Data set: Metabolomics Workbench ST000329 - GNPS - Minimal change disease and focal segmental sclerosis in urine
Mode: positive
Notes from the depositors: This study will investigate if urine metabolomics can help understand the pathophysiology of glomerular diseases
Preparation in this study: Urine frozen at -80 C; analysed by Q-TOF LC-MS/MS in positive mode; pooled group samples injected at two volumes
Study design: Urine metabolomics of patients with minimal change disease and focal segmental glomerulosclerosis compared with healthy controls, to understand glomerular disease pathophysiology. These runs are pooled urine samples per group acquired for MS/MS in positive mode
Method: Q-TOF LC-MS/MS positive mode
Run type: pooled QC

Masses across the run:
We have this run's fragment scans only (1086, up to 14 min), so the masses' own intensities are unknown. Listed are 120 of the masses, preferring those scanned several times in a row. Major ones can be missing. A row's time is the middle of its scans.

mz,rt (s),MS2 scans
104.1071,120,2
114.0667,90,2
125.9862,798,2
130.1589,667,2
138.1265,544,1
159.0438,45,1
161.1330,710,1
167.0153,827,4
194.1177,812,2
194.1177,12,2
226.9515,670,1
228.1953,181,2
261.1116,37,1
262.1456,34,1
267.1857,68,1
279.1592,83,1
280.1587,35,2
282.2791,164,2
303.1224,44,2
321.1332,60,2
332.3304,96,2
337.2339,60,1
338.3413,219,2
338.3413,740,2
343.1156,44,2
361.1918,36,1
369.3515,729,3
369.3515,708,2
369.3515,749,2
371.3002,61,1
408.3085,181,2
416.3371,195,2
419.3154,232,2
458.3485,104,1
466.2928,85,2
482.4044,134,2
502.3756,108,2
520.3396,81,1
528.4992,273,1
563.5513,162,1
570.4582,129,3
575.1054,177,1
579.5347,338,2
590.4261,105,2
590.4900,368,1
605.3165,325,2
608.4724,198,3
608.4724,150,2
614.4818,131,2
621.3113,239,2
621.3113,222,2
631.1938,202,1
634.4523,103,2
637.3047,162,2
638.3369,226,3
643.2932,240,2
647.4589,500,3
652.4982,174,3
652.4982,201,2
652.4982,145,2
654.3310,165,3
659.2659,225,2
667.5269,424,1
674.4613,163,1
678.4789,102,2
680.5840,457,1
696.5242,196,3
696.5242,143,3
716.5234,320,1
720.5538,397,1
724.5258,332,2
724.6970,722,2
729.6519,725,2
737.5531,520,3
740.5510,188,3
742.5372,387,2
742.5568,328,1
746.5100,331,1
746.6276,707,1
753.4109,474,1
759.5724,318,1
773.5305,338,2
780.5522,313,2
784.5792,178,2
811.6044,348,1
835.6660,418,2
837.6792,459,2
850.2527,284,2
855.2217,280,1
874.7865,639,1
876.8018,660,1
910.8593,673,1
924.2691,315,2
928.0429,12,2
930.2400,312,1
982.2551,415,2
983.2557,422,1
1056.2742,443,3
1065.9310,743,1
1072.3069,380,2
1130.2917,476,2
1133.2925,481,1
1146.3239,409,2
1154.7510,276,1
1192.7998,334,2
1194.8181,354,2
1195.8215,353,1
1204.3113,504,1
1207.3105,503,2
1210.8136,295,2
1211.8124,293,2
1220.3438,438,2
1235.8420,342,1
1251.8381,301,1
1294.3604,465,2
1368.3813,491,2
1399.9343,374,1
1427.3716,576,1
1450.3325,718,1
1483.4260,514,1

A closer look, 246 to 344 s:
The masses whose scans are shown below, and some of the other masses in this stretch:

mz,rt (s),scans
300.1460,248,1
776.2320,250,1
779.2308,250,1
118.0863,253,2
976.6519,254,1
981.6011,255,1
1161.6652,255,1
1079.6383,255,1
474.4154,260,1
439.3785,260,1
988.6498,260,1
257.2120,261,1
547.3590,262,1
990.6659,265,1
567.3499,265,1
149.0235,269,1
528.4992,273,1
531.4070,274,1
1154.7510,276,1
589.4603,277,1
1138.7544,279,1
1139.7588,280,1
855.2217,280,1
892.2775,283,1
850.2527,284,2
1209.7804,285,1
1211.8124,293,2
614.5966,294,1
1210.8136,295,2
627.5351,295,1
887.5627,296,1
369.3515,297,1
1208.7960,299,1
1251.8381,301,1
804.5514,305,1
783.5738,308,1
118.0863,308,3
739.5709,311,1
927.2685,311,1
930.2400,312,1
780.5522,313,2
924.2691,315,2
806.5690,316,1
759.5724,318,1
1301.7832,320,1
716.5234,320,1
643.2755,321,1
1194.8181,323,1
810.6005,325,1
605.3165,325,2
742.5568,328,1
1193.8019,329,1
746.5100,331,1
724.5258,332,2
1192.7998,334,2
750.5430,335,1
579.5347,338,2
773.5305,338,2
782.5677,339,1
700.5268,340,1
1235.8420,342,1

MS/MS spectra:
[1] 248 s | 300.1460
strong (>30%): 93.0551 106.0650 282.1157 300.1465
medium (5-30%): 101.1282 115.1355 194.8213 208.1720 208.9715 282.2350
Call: No confident formula. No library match.

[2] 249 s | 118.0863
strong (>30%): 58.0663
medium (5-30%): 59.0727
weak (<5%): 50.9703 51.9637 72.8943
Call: Ion formula C5H12NO2+; adduct and structure open.

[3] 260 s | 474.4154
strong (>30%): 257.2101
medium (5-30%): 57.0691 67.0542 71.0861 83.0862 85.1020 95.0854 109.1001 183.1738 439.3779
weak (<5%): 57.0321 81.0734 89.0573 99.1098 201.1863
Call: Level 3: DG 12:0_12:0 | C27H52O5 | [M+NH4]+.
Peaks: 439.3779 C27H51O4+ (H2O + NH3 lost) | 257.2101 C15H29O3+ | 183.1738 C12H23O+ | 109.1001 C8H13+ | 95.0854 C7H11+ | 83.0862 C6H11+ | 71.0861 C5H11+ | 67.0542 C5H7+ | 57.0691 C4H9+

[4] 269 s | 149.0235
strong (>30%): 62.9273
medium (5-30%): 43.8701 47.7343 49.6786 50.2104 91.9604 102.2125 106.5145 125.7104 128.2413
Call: Ion formula probably C8H5O3+. This scan alone may not settle the call. Some main peaks are unassigned, so the spectrum may be mixed.

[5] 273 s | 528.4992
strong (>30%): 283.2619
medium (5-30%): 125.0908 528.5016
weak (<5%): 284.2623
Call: Tentative formulas, best first: C32H66NO4+ 0.38. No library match.

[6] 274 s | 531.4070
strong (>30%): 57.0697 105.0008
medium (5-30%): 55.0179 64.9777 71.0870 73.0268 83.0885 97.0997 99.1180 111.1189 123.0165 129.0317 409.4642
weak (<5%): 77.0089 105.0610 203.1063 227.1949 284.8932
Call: No confident formula. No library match.

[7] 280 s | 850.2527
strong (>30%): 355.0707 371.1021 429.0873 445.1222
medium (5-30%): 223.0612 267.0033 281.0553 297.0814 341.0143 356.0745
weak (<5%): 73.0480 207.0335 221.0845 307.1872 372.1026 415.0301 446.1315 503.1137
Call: Likely siloxane background ion.

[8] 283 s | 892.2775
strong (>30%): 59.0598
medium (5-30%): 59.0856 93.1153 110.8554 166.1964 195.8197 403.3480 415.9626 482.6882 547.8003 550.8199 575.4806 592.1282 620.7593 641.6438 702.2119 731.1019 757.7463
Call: No confident formula. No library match.

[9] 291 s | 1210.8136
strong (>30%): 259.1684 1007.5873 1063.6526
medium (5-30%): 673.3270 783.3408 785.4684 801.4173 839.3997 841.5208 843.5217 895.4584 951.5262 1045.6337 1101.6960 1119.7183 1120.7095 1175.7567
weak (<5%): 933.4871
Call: Ion formula probably C61H109N11NaO12+.
Peaks: 801.4173 C35H58N10NaO10+ | 259.1684 C17H23O2+
Chance of each structure for C61H109N11O12 [M+Na]+: Cyclosporin B, CC=CCC(C)C(O)C1C(=O)NC(C)C(=O)N(C)CC(=O)N(C)C(CC(C)C)C(=O)NC(C(C)C)C(=O)N(C)C(CC(C)C)C(=O)NC(C)C(=O)NC(C)C(=O)N(C)C(CC(C)C)C(=O)N(C)C(CC(C)C)C(=O)N(C)C(C(C)C)C(=O)N1C, p=14% | Cyclosporin E, CC=CCC(C)C(O)C1C(=O)NC(CC)C(=O)N(C)CC(=O)N(C)C(CC(C)C)C(=O)NC(C(C)C)C(=O)N(C)C(CC(C)C)C(=O)NC(C)C(=O)NC(C)C(=O)N(C)C(CC(C)C)C(=O)N(C)C(CC(C)C)C(=O)NC(C(C)C)C(=O)N1C, p=5% | cyclosporin A metabolite M21, CC=CCC(C)C(O)C1C(=O)NC(CC)C(=O)N(C)CC(=O)NC(CC(C)C)C(=O)NC(C(C)C)C(=O)N(C)C(CC(C)C)C(=O)NC(C)C(=O)NC(C)C(=O)N(C)C(CC(C)C)C(=O)N(C)C(CC(C)C)C(=O)N(C)C(C(C)C)C(=O)N1C, p=4% | other, p=77%

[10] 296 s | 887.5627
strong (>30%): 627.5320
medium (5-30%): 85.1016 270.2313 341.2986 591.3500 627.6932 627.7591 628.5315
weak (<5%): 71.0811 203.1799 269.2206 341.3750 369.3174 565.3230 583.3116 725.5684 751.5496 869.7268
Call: C47H84O13P+; most likely C47H83O13P as [M+H]+. No structure assigned.
Peaks: 627.5320 C41H71O4+ | 85.1016 C6H13+

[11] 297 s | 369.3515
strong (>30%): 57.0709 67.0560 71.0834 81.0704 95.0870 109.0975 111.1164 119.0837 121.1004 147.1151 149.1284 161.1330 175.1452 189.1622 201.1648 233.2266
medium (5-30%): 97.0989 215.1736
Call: Ion formula C27H45+; adduct and structure open. Some main peaks are unassigned, so the spectrum may be mixed.

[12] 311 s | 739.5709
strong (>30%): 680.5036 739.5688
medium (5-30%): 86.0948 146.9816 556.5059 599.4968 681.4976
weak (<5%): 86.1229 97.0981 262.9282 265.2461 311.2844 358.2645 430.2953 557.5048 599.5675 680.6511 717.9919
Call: Ion formula probably C40H81N2NaO6P+. This scan alone may not settle the call.

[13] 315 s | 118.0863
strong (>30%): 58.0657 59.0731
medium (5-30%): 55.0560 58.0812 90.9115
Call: Ion formula C5H12NO2+; adduct and structure open.
Peaks: 58.0657 C3H8N+ (C2H4O2 lost)

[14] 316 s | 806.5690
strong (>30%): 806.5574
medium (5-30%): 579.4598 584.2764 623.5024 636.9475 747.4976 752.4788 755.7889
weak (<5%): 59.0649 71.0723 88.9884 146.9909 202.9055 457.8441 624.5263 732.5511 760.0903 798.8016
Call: Ion formula probably C44H82NNaO8P+. This scan alone may not settle the call.

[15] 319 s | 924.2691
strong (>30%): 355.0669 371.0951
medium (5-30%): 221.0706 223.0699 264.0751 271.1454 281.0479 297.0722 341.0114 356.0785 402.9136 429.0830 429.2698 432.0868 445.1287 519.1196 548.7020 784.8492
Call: Likely siloxane background ion. This scan alone may not settle the call.

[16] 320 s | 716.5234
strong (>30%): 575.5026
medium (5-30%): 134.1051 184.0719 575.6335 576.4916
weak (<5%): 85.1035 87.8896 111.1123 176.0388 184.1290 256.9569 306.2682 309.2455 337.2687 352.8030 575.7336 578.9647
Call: Ion formula C39H75NO8P+; adduct and structure open.
Peaks: 575.5026 C37H67O4+ (C2H8NO4P lost) | 184.0719 C5H15NO4P+

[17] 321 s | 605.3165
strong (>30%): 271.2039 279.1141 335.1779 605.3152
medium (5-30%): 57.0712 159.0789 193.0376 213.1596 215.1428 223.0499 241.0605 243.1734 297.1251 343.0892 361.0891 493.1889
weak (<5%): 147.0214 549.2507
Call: Level 3: C33H50O6P2 | [M+H]+ | Bis (2,4-di-tert-butylphenyl) pentaerythritol diphosphite or isomer | CC(C)(C)c1ccc(OP2OCC3(CO2)COP(Oc2ccc(C(C)(C)C)cc2C(C)(C)C)OC3)c(C(C)(C)C)c1.
Peaks: 605.3152 C33H51O6P2+ precursor | 271.2039 C19H27O+ | 243.1734 C17H23O+ | 215.1428 C15H19O+ | 159.0789 C11H11O+

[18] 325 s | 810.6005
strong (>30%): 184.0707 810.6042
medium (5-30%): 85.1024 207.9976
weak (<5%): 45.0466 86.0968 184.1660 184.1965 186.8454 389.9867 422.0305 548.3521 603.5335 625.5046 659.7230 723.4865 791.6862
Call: Ion formula C46H85NO8P+; adduct and structure open.

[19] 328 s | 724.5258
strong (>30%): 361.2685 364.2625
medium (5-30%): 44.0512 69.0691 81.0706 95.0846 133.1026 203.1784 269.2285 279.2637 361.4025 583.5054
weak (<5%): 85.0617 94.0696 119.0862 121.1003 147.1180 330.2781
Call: Ion formula C41H75NO7P+; adduct and structure open.

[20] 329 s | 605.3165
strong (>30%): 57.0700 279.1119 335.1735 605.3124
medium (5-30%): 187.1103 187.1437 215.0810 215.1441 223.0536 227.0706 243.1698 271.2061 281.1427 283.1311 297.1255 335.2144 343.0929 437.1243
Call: [M+H]+ of C33H50O6P2; best candidate, uncertain: Bis (2,4-di-tert-butylphenyl) pentaerythritol diphosphite, CC(C)(C)c1ccc(OP2OCC3(CO2)COP(Oc2ccc(C(C)(C)C)cc2C(C)(C)C)OC3)c(C(C)(C)C)c1.
Peaks: 605.3124 C33H51O6P2+ precursor | 437.1243 C21H27O6P2+ (C12H24 lost) | 335.1735 C12H33O6P2+ | 271.2061 C19H27O+ | 227.0706 C14H11O3+ | 187.1103 C13H15O+ | 57.0700 C4H9+
Chance of each structure for C33H50O6P2 [M+H]+: Bis (2,4-di-tert-butylphenyl) pentaerythritol diphosphite, CC(C)(C)c1ccc(OP2OCC3(CO2)COP(Oc2ccc(C(C)(C)C)cc2C(C)(C)C)OC3)c(C(C)(C)C)c1, p=52% | CC(C)(C)c1ccc(C(C)(C)C)c(OP2OCC3(CO2)COP(Oc2cc(C(C)(C)C)ccc2C(C)(C)C)OC3)c1, p=7% | CC(C)(C)c1cccc(C(C)(C)C)c1OP1OCC2(CO1)COP(Oc1c(C(C)(C)C)cccc1C(C)(C)C)OC2, p=7% | CC(C)(C)c1ccc(OP2COC3(CO2)COP(Oc2ccc(C(C)(C)C)cc2C(C)(C)C)OC3)c(C(C)(C)C)c1, p=4% | other, p=30%

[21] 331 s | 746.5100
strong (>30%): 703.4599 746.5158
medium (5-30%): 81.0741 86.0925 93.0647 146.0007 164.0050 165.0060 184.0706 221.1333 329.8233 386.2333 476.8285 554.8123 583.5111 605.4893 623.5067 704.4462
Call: Losses from the precursor: C2H8NO4P to 605.4893. No confident formula. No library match.

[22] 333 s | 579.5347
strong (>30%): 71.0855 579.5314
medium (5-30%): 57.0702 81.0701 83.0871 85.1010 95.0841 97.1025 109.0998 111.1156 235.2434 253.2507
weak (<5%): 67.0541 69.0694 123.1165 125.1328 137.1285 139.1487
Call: C37H71O4+; most likely C37H72O5 as [M+H-H2O]+. No structure assigned.
Peaks: 579.5314 C37H71O4+ precursor | 253.2507 C17H33O+ | 125.1328 C9H17+ | 123.1165 C9H15+ | 111.1156 C8H15+ | 109.0998 C8H13+ | 85.1010 C6H13+ | 81.0701 C6H9+ | 71.0855 C5H11+ | 69.0694 C5H9+ | 67.0541 C5H7+ | 57.0702 C4H9+

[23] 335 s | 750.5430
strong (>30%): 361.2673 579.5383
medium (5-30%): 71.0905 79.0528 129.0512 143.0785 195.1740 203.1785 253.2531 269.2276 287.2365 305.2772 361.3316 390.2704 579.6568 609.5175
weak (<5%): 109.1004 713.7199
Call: Likely the lipid PE O-38:6 (C43H76NO7P, [M+H]+). This scan alone may not settle the call.
Peaks: 579.5383 C40H69NO+• | 361.3316 C21H45O4+ | 287.2365 C20H31O+ | 253.2531 C17H33O+ | 203.1785 C15H23+ | 195.1740 C13H23O+

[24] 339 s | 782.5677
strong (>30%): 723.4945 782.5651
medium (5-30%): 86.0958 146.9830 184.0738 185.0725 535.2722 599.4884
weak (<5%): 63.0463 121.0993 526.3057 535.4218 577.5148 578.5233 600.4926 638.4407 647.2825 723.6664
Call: Likely the lipid PC 34:1 (C42H82NO8P, [M+Na]+).
Peaks: 782.5651 C42H82NNaO8P+ precursor | 723.4945 C39H73NaO8P+ (C3H9N lost) | 535.4218 C31H61NaO3P+ | 146.9830 C4H4O4P+ | 86.0958 C5H12N+

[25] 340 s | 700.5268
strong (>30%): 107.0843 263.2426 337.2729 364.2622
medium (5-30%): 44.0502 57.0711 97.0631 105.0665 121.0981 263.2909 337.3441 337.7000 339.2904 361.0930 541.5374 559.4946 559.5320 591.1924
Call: C39H75NO7P+; most likely C39H74NO7P as [M+H]+. No structure assigned.
Peaks: 559.4946 C36H65NO3+• | 364.2622 C25H34NO+ | 339.2904 C24H37N+• | 337.3441 C23H45O+ | 337.2729 C21H37O3+ | 107.0843 C8H11+ | 44.0502 C2H6N+

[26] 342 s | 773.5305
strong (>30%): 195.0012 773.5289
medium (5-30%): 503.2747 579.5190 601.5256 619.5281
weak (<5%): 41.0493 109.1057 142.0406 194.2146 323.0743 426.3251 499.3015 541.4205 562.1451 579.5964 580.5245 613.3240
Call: Ion formula probably C40H79NaO10P+.
Peaks: 773.5289 C40H79NaO10P+ precursor | 503.2747 C23H45NaO8P+ | 195.0012 C3H9NaO6P+

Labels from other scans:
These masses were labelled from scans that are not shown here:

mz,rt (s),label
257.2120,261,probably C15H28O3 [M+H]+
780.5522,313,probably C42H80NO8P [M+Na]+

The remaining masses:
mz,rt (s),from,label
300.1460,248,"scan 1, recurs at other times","unassigned (perhaps background, or a peak's tail)"
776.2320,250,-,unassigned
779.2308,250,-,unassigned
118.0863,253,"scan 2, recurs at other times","probably C5H12NO2+ (perhaps background, or a peak's tail)"
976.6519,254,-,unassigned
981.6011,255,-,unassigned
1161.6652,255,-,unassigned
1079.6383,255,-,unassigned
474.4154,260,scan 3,"DG 12:0_12:0, C27H52O5 [M+NH4]+"
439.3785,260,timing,probably [M+H-H2O]+ of the molecule that gives 474.4154 (DG 12:0_12:0)
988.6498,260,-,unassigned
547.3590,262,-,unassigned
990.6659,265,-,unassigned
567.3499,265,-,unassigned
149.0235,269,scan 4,tentatively C8H5O3+ (the spectrum may be mixed)
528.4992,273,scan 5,unassigned
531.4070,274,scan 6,unassigned
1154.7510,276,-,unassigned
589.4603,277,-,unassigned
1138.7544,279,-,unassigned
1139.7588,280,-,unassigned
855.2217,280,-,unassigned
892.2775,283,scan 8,unassigned
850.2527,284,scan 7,probably a siloxane background ion
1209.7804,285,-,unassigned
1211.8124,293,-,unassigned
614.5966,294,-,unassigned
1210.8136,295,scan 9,tentatively C61H109N11NaO12+
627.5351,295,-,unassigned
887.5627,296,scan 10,probably C47H83O13P [M+H]+
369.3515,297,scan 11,probably C27H45+ (the spectrum may be mixed)
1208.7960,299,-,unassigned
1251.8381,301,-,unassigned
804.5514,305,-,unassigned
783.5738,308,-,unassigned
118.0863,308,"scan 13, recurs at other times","C5H12NO2+ (perhaps background, or a peak's tail)"
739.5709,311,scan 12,tentatively C40H81N2NaO6P+
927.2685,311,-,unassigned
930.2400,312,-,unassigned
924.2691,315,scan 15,probably a siloxane background ion
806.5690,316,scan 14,tentatively C44H82NNaO8P+
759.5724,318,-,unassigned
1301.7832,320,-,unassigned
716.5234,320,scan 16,C39H75NO8P+
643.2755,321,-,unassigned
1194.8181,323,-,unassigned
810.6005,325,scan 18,probably C46H85NO8P+
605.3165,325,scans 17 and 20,"tentatively Bis (2,4-di-tert-butylphenyl) pentaerythritol diphosphite or an isomer, C33H50O6P2 [M+H]+, usually a lab contaminant"
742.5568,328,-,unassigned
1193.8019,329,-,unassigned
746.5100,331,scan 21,unassigned
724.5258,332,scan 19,probably C41H75NO7P+
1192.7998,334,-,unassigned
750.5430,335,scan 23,"likely PE O-38:6, C43H76NO7P [M+H]+"
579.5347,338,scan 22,probably C37H72O5 [M+H-H2O]+
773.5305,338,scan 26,tentatively C40H79NaO10P+
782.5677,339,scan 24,"likely PC 34:1, C42H82NO8P [M+Na]+"
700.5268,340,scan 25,probably C39H74NO7P [M+H]+
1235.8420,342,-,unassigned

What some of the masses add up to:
- At 260 s, 2 masses probably come from one molecule, DG 12:0_12:0 (C27H52O5): 474.4154 [M+NH4]+ and 439.3785 [M+H-H2O]+.